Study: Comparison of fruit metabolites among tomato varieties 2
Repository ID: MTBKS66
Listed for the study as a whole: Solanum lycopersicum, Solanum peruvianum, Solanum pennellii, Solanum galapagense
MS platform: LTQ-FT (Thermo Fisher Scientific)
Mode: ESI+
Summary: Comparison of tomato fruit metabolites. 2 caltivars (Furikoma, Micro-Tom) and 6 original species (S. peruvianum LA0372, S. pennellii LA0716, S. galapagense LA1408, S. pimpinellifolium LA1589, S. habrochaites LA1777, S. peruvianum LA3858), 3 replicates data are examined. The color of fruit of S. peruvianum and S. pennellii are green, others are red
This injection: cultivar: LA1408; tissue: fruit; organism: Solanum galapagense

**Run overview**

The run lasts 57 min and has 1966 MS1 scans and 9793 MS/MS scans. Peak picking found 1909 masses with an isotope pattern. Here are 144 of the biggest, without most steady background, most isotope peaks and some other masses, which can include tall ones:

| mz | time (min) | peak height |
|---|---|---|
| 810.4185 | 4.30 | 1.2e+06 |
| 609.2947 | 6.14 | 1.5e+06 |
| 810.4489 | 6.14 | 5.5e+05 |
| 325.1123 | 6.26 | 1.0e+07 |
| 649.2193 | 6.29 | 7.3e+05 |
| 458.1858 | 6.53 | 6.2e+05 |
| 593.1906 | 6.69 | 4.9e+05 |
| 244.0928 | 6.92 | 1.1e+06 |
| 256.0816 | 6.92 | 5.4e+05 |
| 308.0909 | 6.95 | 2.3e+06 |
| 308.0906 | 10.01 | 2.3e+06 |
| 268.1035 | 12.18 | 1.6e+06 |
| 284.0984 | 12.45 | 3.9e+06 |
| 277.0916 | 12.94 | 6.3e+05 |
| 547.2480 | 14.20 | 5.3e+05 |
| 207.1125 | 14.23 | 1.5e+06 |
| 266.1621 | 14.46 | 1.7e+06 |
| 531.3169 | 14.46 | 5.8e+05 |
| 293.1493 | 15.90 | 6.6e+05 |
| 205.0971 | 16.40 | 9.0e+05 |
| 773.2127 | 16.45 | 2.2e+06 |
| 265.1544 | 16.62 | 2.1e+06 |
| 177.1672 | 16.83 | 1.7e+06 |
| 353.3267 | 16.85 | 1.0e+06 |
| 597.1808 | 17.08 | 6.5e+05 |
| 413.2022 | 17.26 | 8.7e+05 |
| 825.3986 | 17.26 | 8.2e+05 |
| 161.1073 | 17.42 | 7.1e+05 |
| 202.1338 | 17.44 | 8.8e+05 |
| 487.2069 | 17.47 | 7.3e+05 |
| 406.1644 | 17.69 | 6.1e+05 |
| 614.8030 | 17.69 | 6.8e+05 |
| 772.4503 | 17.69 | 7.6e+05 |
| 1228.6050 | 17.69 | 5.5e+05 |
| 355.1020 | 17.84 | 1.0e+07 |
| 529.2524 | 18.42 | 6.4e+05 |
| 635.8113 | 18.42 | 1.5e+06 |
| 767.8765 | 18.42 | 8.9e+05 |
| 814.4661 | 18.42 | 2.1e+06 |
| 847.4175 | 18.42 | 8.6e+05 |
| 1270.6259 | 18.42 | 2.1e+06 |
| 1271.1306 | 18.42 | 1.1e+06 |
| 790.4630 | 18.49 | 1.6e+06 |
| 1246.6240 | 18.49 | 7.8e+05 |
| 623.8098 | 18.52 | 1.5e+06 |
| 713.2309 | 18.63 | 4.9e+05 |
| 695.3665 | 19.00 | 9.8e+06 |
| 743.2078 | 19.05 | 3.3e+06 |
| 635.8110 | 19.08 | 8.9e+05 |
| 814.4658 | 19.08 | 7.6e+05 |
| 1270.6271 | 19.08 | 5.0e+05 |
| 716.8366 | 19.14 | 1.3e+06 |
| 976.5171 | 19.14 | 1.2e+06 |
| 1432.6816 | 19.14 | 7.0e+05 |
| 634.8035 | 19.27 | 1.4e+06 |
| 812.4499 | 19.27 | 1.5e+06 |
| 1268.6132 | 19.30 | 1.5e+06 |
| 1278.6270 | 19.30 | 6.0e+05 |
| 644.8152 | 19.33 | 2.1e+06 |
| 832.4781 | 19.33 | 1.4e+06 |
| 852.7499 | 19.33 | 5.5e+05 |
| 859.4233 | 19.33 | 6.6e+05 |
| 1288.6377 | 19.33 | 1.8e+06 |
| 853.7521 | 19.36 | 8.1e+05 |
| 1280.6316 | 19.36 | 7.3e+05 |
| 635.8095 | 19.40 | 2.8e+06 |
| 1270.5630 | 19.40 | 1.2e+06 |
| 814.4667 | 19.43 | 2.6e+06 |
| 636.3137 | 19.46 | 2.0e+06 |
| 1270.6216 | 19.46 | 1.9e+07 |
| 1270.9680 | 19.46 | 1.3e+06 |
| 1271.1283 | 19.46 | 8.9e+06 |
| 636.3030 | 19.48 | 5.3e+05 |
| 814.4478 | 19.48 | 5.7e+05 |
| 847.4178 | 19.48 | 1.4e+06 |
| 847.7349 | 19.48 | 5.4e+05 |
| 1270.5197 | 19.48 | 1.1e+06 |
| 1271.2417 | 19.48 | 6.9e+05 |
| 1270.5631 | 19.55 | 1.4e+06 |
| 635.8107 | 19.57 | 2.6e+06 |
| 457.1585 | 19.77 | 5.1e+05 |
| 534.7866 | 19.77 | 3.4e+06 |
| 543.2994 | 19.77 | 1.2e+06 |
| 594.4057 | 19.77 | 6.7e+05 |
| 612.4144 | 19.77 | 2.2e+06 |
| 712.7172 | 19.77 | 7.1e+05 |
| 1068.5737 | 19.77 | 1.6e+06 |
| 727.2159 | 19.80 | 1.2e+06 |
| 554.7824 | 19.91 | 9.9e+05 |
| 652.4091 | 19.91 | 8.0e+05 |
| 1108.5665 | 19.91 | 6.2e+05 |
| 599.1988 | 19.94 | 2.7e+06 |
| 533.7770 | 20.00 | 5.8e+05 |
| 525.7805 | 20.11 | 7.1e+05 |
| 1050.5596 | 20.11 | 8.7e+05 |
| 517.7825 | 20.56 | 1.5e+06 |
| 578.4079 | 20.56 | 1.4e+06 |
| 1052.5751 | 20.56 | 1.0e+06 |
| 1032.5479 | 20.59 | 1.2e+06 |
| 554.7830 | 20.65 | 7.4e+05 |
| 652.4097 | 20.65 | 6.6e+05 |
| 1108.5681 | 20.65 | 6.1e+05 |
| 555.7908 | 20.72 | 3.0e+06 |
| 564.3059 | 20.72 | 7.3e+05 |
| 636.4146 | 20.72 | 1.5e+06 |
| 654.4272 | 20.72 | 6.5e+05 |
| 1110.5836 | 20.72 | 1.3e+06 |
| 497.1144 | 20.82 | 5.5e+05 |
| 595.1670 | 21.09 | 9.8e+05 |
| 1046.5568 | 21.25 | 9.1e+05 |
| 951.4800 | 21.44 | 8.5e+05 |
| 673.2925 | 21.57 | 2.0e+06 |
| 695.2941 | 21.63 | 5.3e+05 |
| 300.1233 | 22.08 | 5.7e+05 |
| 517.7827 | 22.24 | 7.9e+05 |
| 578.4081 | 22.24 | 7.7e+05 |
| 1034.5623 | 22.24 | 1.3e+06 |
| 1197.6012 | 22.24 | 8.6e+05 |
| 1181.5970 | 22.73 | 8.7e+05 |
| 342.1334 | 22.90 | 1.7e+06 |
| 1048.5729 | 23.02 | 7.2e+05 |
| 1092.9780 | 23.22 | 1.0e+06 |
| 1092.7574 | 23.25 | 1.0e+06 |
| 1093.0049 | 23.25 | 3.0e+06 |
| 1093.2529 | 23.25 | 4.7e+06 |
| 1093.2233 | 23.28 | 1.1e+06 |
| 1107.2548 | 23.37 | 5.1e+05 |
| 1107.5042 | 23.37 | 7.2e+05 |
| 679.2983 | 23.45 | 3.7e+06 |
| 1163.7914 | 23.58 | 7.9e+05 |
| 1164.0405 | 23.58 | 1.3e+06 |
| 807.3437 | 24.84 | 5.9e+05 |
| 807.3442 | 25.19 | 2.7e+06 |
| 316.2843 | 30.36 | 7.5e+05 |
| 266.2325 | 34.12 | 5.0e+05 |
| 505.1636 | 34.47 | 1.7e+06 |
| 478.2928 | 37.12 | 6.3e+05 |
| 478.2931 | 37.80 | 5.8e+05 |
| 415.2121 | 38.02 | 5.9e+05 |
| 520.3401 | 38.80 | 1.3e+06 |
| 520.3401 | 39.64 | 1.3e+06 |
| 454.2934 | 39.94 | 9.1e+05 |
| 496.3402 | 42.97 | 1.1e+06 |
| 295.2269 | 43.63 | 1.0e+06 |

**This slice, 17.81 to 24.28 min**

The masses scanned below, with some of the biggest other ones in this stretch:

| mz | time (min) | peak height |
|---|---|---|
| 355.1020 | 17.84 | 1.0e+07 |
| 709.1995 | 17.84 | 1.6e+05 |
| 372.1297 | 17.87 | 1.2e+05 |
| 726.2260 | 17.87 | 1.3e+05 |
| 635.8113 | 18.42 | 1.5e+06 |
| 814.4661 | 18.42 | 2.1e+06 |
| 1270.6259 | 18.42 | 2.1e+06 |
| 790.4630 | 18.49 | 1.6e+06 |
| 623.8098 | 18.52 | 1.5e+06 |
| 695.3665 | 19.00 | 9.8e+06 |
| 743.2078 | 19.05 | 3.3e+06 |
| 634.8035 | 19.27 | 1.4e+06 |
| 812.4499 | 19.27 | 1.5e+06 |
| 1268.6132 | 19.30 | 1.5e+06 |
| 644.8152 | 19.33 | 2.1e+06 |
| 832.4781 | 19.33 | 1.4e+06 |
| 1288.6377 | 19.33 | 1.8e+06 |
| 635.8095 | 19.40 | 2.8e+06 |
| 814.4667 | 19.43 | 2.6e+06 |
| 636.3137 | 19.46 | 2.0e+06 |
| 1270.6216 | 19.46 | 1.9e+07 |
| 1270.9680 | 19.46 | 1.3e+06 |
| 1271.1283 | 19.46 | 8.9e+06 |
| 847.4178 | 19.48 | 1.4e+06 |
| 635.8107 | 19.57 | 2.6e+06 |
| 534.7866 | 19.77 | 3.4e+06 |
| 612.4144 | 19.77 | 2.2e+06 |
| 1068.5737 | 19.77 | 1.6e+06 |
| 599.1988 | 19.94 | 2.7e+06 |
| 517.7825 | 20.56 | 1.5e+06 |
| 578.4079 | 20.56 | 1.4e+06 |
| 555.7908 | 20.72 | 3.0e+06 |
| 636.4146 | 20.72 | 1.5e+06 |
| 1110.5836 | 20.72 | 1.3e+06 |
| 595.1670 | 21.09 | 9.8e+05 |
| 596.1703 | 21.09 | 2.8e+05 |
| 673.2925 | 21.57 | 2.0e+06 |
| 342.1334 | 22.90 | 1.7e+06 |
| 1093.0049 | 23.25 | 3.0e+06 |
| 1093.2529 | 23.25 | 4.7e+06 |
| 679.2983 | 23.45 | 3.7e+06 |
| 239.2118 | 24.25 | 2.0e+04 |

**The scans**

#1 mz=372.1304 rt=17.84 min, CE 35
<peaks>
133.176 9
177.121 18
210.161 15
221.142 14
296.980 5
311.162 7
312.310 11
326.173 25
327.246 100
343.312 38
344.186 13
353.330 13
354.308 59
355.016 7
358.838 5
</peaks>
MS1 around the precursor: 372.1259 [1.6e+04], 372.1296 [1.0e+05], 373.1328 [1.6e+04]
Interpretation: Composition C16H22NO9+; not identified further. Another ion of the same compound would help confirm this. Some main peaks are unassigned, so the spectrum may be mixed.

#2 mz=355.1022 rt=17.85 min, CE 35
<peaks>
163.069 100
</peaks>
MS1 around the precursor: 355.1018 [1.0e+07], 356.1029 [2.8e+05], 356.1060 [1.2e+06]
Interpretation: Composition C16H19O9+; not identified further. This scan alone may not settle the call. Some main peaks are unassigned, so the spectrum may be mixed.

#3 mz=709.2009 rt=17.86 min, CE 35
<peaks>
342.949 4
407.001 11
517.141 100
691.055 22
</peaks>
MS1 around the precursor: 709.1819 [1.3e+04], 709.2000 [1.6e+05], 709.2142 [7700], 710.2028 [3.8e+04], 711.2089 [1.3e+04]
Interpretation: [2M+H]+ of C16H18O9; probably Chlorogenic Acid, O=C(C=Cc1ccc(O)c(O)c1)OC1CC(O)(C(=O)O)CC(O)C1O or a near isomer. Another ion of the same compound would help confirm this. (p = 0.77).
Peaks: 517.141: C18H29O17+ (C14H8O lost)

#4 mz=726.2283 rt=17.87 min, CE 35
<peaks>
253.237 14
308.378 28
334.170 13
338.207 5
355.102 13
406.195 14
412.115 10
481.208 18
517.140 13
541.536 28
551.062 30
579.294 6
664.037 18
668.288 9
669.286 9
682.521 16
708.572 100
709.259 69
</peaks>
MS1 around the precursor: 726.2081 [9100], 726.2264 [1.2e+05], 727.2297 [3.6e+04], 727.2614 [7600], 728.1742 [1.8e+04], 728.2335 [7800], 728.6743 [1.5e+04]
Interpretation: Composition C32H40NO18+; not identified further. Another ion of the same compound would help confirm this. Some main peaks are unassigned, so the spectrum may be mixed.

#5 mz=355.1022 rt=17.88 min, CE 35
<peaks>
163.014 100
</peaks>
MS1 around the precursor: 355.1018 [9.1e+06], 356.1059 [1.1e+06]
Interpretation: Composition C16H19O9+; not identified further. This scan alone may not settle the call. Some main peaks are unassigned, so the spectrum may be mixed.

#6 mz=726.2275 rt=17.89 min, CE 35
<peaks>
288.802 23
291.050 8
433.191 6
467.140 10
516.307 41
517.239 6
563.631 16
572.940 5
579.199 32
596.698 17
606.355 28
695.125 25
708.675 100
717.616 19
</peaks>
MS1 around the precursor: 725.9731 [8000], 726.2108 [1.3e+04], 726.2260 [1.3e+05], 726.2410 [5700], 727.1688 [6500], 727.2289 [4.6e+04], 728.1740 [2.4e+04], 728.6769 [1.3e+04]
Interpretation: Composition C32H40NO18+; not identified further. Another ion of the same compound would help confirm this. Some main peaks are unassigned, so the spectrum may be mixed.

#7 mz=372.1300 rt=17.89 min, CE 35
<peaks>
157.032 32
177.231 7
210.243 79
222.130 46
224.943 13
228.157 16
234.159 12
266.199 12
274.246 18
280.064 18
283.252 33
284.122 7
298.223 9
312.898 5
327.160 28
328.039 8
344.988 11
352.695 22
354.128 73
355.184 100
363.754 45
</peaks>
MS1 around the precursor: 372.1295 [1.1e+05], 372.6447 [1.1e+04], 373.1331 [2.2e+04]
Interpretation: Composition C16H22NO9+; not identified further. Another ion of the same compound would help confirm this. Some main peaks are unassigned, so the spectrum may be mixed.

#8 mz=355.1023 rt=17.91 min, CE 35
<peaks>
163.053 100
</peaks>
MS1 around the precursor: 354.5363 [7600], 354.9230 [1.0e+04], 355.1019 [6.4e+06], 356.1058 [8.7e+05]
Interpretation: [M+H]+ of C16H18O9; probably Chlorogenic Acid, O=C(C=Cc1ccc(O)c(O)c1)OC1CC(O)(C(=O)O)CC(O)C1O or a near isomer. This scan alone may not settle the call. (p = 0.81).
Peaks: 163.053: C13H7+
Candidates for C16H18O9 [M+H]+, with the chance of each: Chlorogenic Acid, O=C(C=Cc1ccc(O)c(O)c1)OC1CC(O)(C(=O)O)CC(O)C1O (43%) | Cryptochlorogenic acid, O=C(C=Cc1ccc(O)c(O)c1)OC1C(O)CC(O)(C(=O)O)CC1O (10%) | 1-Caffeoylquinic acid, O=C(C=Cc1ccc(O)c(O)c1)OC1(C(=O)O)CC(O)C(O)C(O)C1 (8%) | O=C(C=Cc1ccc(O)c(O)c1)OC1CC(O)C(C(=O)O)C(O)C1O (3%) | O=C(C=Cc1ccc(O)c(O)c1)OC(=O)C1(O)CC(O)C(O)C(O)C1 (3%) | something else (33%)

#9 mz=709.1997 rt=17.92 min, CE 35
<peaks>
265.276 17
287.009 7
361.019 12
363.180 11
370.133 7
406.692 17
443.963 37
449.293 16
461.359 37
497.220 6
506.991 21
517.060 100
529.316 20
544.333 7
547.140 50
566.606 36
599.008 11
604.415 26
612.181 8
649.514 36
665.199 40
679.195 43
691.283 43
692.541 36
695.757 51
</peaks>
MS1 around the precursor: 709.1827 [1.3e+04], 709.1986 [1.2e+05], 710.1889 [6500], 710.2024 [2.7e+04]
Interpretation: Composition C32H37O18+; not identified further. Another ion of the same compound would help confirm this. Some main peaks are unassigned, so the spectrum may be mixed.

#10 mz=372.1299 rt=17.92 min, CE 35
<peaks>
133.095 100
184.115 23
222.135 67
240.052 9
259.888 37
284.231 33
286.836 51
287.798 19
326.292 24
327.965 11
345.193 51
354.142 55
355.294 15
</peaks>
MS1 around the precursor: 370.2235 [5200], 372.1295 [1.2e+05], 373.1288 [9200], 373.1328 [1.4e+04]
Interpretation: Composition C16H22NO9+; not identified further. Another ion of the same compound would help confirm this. Some main peaks are unassigned, so the spectrum may be mixed.

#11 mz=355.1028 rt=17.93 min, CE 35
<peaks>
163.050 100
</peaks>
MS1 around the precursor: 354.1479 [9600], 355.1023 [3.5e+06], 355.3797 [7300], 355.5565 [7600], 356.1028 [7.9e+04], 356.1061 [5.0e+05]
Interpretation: Composition C16H19O9+; not identified further. This scan alone may not settle the call. Some main peaks are unassigned, so the spectrum may be mixed.

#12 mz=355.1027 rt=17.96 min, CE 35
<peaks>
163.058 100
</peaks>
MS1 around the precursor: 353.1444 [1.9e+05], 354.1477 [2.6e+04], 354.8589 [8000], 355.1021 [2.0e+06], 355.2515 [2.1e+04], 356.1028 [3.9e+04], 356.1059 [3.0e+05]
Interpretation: Composition C16H19O9+; not identified further. This scan alone may not settle the call. Some main peaks are unassigned, so the spectrum may be mixed.

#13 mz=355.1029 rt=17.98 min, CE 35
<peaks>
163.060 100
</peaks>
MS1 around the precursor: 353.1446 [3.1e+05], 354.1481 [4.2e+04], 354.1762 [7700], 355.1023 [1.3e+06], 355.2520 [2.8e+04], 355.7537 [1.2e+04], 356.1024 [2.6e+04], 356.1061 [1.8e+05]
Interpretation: [M+H]+ of C16H18O9; probably Chlorogenic Acid, O=C(C=Cc1ccc(O)c(O)c1)OC1CC(O)(C(=O)O)CC(O)C1O or a near isomer. This scan alone may not settle the call. (p = 0.81).
Peaks: 163.060: C6H11O5+ (C10H8O4 lost)
Candidates for C16H18O9 [M+H]+, with the chance of each: Chlorogenic Acid, O=C(C=Cc1ccc(O)c(O)c1)OC1CC(O)(C(=O)O)CC(O)C1O (43%) | Cryptochlorogenic acid, O=C(C=Cc1ccc(O)c(O)c1)OC1C(O)CC(O)(C(=O)O)CC1O (10%) | 1-Caffeoylquinic acid, O=C(C=Cc1ccc(O)c(O)c1)OC1(C(=O)O)CC(O)C(O)C(O)C1 (8%) | O=C(C=Cc1ccc(O)c(O)c1)OC1CC(O)C(C(=O)O)C(O)C1O (3%) | O=C(C=Cc1ccc(O)c(O)c1)OC(=O)C1(O)CC(O)C(O)C(O)C1 (3%) | something else (33%)

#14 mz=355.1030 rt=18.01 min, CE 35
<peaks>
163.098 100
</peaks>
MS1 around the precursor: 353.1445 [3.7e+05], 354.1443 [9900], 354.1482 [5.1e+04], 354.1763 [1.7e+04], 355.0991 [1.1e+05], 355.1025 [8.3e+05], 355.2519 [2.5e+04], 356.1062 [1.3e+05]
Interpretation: Composition C16H19O9+; not identified further. This scan alone may not settle the call.

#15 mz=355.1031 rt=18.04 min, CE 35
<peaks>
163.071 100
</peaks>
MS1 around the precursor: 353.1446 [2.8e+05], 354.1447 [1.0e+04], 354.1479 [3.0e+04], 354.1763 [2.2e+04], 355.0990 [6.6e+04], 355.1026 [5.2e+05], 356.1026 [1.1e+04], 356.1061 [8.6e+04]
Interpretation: Composition C16H19O9+; not identified further. This scan alone may not settle the call. Some main peaks are unassigned, so the spectrum may be mixed.

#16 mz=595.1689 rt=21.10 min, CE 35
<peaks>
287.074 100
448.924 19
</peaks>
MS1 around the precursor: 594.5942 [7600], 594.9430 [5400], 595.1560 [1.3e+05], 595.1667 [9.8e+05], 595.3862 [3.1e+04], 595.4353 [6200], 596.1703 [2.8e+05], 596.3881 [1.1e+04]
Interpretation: Best ion formula, uncertain: C27H31O15+. This scan alone may not settle the call. (p = 0.88).
Peaks: 287.074: C12H15O8+
Candidates for C27H31O15 [M]+, with the chance of each: Cyanidin-3-O-rutinoside, CC1OC(OCC2OC(Oc3cc4c(O)cc(O)cc4[o+]c3-c3ccc(O)c(O)c3)C(O)C(O)C2O)C(O)C(O)C1O (26%) | something else (74%)

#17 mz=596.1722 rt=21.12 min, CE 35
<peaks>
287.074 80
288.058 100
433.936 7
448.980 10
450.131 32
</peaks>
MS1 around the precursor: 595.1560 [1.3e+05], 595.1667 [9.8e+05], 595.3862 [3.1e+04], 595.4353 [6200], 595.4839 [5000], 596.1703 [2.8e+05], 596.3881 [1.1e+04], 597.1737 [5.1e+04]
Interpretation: [M]+ of C27H31O15; a weak lead is Cyanidin-3-O-rutinoside, CC1OC(OCC2OC(Oc3cc4c(O)cc(O)cc4[o+]c3-c3ccc(O)c(O)c3)C(O)C(O)C2O)C(O)C(O)C1O or something close to it. What was isolated is the M+1 isotope of that ion. (p = 0.51)

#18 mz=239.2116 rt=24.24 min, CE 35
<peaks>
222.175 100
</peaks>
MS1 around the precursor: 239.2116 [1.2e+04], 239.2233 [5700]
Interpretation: Best ion formula, uncertain: C14H27N2O+. This scan alone may not settle the call. Some main peaks are unassigned, so the spectrum may be mixed.

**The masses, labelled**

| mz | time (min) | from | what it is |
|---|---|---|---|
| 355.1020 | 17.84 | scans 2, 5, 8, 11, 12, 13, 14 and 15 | likely Chlorogenic Acid or an isomer, C16H18O9 [M+H]+ |
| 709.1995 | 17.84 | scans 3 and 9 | likely Chlorogenic Acid or an isomer, C16H18O9 [2M+H]+ |
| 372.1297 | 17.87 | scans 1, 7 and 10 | probably C16H22NO9+ (the spectrum may be mixed) |
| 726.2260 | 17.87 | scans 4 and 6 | probably C32H40NO18+ (the spectrum may be mixed) |
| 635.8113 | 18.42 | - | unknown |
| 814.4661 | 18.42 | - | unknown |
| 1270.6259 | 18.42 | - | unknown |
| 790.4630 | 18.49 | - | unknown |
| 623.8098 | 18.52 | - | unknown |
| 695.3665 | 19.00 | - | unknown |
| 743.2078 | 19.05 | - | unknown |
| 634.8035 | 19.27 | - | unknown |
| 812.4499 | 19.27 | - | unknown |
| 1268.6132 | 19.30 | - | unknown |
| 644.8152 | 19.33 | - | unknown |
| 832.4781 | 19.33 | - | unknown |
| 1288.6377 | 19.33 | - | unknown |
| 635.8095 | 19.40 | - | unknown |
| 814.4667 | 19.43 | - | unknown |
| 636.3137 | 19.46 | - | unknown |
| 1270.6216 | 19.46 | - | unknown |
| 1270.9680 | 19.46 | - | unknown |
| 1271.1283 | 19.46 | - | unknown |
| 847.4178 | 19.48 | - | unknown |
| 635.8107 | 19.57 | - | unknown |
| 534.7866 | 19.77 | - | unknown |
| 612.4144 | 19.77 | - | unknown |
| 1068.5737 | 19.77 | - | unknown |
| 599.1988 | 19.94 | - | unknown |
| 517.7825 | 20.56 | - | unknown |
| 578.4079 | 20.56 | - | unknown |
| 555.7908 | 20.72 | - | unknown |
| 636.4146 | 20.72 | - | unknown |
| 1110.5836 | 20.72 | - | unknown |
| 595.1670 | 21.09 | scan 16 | tentatively C27H31O15+ |
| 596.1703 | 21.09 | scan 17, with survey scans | probably an isotope peak of 595.1670 |
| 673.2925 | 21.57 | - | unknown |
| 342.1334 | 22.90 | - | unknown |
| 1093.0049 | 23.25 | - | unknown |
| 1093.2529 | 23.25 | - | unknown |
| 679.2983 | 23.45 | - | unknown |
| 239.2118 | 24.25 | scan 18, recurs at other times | tentatively C14H27N2O+ (the spectrum may be mixed) (perhaps background, or a peak's tail) |